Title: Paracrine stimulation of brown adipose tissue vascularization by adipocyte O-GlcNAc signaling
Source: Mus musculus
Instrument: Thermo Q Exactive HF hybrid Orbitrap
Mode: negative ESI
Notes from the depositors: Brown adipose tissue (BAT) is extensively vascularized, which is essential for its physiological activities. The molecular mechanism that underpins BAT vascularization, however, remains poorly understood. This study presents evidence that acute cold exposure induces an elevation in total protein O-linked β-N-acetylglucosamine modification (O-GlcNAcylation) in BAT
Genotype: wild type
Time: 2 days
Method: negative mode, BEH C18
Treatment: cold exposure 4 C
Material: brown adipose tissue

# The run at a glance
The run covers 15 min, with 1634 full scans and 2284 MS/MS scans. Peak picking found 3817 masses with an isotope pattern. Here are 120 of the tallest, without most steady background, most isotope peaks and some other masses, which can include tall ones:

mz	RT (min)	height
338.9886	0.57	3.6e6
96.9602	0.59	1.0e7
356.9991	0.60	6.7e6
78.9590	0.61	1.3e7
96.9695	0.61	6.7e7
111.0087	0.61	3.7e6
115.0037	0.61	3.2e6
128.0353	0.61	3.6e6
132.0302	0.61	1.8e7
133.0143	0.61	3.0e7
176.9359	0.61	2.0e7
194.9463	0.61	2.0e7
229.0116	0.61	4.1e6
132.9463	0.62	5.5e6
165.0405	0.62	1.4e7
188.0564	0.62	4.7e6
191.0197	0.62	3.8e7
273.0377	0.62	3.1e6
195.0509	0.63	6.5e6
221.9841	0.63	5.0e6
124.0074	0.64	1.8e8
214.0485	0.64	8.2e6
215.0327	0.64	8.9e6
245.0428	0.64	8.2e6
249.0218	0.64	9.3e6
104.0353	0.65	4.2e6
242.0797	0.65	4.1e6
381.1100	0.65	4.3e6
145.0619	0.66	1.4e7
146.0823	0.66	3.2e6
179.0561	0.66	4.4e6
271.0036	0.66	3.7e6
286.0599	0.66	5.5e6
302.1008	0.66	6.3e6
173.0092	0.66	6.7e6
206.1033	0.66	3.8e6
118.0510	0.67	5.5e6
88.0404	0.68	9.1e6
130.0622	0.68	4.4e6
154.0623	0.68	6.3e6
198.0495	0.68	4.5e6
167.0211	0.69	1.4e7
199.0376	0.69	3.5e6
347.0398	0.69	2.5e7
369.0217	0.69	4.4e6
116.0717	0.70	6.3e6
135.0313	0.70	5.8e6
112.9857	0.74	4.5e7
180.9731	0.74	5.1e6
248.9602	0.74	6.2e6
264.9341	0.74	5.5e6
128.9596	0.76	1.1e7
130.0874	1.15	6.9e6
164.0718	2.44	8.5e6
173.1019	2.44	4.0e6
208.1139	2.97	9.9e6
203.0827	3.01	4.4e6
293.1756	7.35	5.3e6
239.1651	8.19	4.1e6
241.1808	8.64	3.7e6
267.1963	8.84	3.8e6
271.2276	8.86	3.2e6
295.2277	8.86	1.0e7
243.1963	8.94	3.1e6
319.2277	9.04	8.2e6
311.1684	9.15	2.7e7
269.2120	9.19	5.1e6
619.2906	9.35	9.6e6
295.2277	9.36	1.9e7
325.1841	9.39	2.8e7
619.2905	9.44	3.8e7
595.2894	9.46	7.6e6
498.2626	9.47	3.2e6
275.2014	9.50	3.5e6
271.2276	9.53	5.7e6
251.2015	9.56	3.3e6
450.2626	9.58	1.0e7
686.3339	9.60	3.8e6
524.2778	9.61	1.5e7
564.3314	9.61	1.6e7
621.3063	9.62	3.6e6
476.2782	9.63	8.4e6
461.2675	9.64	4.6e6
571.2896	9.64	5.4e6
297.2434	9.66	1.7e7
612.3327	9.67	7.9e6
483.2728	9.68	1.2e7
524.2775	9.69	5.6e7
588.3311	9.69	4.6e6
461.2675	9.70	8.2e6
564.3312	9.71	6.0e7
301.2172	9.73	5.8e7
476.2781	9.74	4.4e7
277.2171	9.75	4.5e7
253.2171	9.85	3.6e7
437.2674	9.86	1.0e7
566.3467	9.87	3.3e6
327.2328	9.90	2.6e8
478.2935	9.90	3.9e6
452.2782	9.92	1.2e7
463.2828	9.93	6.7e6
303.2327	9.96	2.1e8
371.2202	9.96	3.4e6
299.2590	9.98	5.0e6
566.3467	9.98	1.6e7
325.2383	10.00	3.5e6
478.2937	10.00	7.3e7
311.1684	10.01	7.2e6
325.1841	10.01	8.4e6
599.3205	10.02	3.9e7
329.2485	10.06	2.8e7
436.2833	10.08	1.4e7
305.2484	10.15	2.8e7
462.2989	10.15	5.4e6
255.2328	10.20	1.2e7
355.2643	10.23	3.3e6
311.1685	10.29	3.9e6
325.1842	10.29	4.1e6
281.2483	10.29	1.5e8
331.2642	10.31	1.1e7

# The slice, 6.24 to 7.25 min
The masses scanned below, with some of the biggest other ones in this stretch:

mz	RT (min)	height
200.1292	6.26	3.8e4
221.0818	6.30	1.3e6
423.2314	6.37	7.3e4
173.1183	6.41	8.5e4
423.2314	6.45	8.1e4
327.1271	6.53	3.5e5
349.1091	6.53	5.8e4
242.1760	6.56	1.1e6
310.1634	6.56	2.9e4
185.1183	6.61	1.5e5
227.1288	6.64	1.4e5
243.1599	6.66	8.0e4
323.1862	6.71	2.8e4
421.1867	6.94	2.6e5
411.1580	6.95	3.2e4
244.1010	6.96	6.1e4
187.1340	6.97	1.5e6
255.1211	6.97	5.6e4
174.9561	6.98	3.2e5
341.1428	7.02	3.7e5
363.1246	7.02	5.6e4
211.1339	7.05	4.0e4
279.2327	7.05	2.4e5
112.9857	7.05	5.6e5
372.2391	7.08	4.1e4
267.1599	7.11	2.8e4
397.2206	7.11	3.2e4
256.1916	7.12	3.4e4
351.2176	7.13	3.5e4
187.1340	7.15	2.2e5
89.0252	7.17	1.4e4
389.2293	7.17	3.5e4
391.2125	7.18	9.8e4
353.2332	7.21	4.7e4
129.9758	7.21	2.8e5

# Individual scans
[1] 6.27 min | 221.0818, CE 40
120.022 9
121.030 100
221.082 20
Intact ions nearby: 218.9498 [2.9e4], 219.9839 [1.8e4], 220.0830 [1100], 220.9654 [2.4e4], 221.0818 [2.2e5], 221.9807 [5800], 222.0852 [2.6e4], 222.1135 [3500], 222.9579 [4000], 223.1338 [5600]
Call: Ion C12H13O4-, likely [M-H]- of C12H14O4; structure open. Likely class: Benzene and substituted derivatives.

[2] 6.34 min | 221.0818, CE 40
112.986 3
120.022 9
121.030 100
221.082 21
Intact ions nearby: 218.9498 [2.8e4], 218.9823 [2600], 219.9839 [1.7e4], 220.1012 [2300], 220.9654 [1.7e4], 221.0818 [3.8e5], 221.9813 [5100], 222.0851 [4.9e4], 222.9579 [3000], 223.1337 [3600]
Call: Ion C12H13O4-, likely [M-H]- of C12H14O4; structure open. Likely class: Benzene and substituted derivatives.

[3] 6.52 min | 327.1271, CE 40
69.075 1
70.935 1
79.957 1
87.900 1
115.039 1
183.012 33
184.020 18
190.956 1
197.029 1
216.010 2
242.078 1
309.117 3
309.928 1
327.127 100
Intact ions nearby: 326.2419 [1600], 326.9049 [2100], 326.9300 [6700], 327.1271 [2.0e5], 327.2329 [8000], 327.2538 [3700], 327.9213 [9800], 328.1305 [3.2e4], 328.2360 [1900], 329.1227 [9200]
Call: Ion C16H23O5S-, likely [M-H]- of C16H24O5S; structure open. Likely class: Benzene and substituted derivatives.
Chance of each structure for C16H24O5S [M-H]-:
  0.46 9-(4-sulfophenyl)decanoic acid, CC(CCCCCCCC(=O)O)c1ccc(S(=O)(=O)O)cc1
  0.54 something else

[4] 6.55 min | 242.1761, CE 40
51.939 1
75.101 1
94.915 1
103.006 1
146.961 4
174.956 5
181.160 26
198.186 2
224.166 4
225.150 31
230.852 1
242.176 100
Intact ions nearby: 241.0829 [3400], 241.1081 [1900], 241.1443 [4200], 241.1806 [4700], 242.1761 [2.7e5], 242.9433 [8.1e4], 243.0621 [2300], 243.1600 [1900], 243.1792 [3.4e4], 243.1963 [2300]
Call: Ion C13H24NO3-, likely [M-H]- of C13H25NO3; structure open.
Chance of each structure for C13H25NO3 [M-H]-:
  0.17 13-amino-13-oxotridecanoic acid, NC(=O)CCCCCCCCCCCC(=O)O (in silico)
  0.83 something else

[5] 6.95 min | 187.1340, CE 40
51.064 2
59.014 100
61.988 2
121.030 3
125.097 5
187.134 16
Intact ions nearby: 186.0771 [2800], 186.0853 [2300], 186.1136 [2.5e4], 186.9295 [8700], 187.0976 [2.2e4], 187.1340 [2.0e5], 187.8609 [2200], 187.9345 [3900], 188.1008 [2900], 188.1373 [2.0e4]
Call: The ion is C10H19O3-.

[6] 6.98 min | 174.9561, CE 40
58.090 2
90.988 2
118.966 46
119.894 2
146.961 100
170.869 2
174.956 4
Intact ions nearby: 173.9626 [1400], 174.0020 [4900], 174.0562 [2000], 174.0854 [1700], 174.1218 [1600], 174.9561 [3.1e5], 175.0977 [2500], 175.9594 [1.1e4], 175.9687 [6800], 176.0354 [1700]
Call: Reads as inorganic or metal-containing ion.

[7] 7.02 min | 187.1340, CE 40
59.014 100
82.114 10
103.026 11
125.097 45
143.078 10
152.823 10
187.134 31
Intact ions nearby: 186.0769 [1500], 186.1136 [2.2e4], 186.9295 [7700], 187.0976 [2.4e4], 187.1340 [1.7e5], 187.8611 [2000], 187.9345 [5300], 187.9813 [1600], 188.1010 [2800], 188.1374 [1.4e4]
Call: Fragment formulas: 125.097 C8H13O-, 59.014 C2H3O2-. The ion is C10H19O3-.

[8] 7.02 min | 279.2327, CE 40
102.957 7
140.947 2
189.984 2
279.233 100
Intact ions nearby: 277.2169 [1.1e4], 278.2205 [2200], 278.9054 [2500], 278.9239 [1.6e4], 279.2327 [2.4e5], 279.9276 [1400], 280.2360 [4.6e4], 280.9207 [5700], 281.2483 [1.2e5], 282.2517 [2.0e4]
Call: Best ion formula, uncertain: C18H31O2-.

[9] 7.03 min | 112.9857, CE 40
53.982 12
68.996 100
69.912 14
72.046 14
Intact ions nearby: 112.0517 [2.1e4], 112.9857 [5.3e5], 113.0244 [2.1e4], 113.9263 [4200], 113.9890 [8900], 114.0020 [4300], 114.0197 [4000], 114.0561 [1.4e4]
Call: Mass differences fit CO2 to 68.996. [M-H]- of C2HF3O2; best candidate, uncertain: Trifluoroacetic acid, O=C(O)C(F)(F)F. Likely class: Carboxylic acids and derivatives.
Chance of each structure for C2HF3O2 [M-H]-:
  0.58 Trifluoroacetic acid, O=C(O)C(F)(F)F
  0.12 2,2-difluoro-2-hydroxyacetyl fluoride, O=C(F)C(O)(F)F
  0.05 3,3,4-trifluorodioxetane, FC1OOC1(F)F
  0.25 something else

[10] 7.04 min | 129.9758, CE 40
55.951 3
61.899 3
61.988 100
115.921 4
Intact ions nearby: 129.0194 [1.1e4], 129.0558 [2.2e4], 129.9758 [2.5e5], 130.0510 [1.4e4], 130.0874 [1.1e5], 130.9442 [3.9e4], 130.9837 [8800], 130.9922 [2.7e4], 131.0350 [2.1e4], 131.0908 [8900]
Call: Reads as inorganic or metal-containing ion. This scan alone may not settle the call.

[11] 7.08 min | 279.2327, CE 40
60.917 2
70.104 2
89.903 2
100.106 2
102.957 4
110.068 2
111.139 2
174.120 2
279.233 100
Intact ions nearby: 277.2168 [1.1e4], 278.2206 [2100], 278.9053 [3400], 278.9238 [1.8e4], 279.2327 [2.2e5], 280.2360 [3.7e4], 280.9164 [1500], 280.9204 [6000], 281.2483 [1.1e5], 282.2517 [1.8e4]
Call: Best ion formula, uncertain: C18H31O2-.

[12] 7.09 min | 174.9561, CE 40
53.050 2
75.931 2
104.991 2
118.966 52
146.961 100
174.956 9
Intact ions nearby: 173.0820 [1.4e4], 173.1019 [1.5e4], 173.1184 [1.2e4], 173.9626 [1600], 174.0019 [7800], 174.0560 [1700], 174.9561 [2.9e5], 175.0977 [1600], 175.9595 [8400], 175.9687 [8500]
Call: Reads as inorganic or metal-containing ion.

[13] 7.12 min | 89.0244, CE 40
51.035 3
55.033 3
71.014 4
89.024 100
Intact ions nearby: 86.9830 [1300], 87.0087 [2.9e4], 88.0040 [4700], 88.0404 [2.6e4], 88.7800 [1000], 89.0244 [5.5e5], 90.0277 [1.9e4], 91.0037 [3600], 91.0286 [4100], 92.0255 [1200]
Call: Mass differences fit H2O to 71.014. Ion C3H5O3-, likely [M-H]- of C3H6O3; structure open.

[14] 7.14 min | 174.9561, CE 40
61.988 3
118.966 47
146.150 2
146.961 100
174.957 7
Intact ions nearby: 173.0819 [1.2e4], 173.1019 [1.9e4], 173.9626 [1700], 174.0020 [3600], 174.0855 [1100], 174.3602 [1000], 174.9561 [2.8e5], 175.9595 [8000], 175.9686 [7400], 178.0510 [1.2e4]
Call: Reads as inorganic or metal-containing ion.

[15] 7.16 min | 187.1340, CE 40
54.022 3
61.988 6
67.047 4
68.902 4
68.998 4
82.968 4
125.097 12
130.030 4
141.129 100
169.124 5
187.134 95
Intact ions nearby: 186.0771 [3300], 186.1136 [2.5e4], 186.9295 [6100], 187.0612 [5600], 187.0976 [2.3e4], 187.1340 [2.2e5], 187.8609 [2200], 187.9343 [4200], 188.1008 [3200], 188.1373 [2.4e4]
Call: The ion is C10H19O3-. Likely class: Fatty Acyls.

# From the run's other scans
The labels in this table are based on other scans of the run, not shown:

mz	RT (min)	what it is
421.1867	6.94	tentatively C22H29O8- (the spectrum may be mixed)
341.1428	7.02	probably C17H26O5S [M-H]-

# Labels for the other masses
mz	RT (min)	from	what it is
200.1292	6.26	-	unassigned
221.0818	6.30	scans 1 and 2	probably C12H14O4 [M-H]-
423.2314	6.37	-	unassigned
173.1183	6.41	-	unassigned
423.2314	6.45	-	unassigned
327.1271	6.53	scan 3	probably C16H24O5S [M-H]-
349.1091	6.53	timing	probably [M+Na-2H]- of the molecule that gives 327.1271 (C16H24O5S)
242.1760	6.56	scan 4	probably C13H25NO3 [M-H]-
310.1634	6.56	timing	probably [M-H+HCOONa]- of the molecule that gives 242.1760 (C13H25NO3)
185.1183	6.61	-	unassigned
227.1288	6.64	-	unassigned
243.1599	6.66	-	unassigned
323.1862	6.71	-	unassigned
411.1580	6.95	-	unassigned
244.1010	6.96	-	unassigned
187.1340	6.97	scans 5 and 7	C10H19O3-
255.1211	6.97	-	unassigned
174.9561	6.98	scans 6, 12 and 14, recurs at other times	probably an inorganic or metal-containing ion (perhaps background, or a peak's tail)
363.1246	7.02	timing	probably [M+Na-2H]- of the molecule that gives 341.1428 (C17H26O5S)
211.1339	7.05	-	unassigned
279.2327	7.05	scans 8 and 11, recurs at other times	tentatively C18H31O2- (perhaps background, or a peak's tail)
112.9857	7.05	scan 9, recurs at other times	tentatively Trifluoroacetic acid, C2HF3O2 [M-H]-, usually a lab contaminant (perhaps background, or a peak's tail)
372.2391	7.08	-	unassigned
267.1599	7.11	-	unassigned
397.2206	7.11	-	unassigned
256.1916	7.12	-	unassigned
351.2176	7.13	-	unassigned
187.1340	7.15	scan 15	C10H19O3-
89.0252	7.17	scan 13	probably C3H6O3 [M-H]-
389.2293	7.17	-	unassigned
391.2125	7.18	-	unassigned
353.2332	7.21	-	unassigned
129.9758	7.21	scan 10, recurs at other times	probably an inorganic or metal-containing ion (perhaps background, or a peak's tail)

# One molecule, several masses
- At 6.53 min, 2 masses probably come from one molecule, C16H24O5S: 327.1271 [M-H]- and 349.1091 [M+Na-2H]-.
- At 6.56 min, 2 masses probably come from one molecule, C13H25NO3: 242.1760 [M-H]- and 310.1634 [M-H+HCOONa]-.
- At 7.02 min, 2 masses probably come from one molecule, C17H26O5S: 341.1428 [M-H]- and 363.1246 [M+Na-2H]-.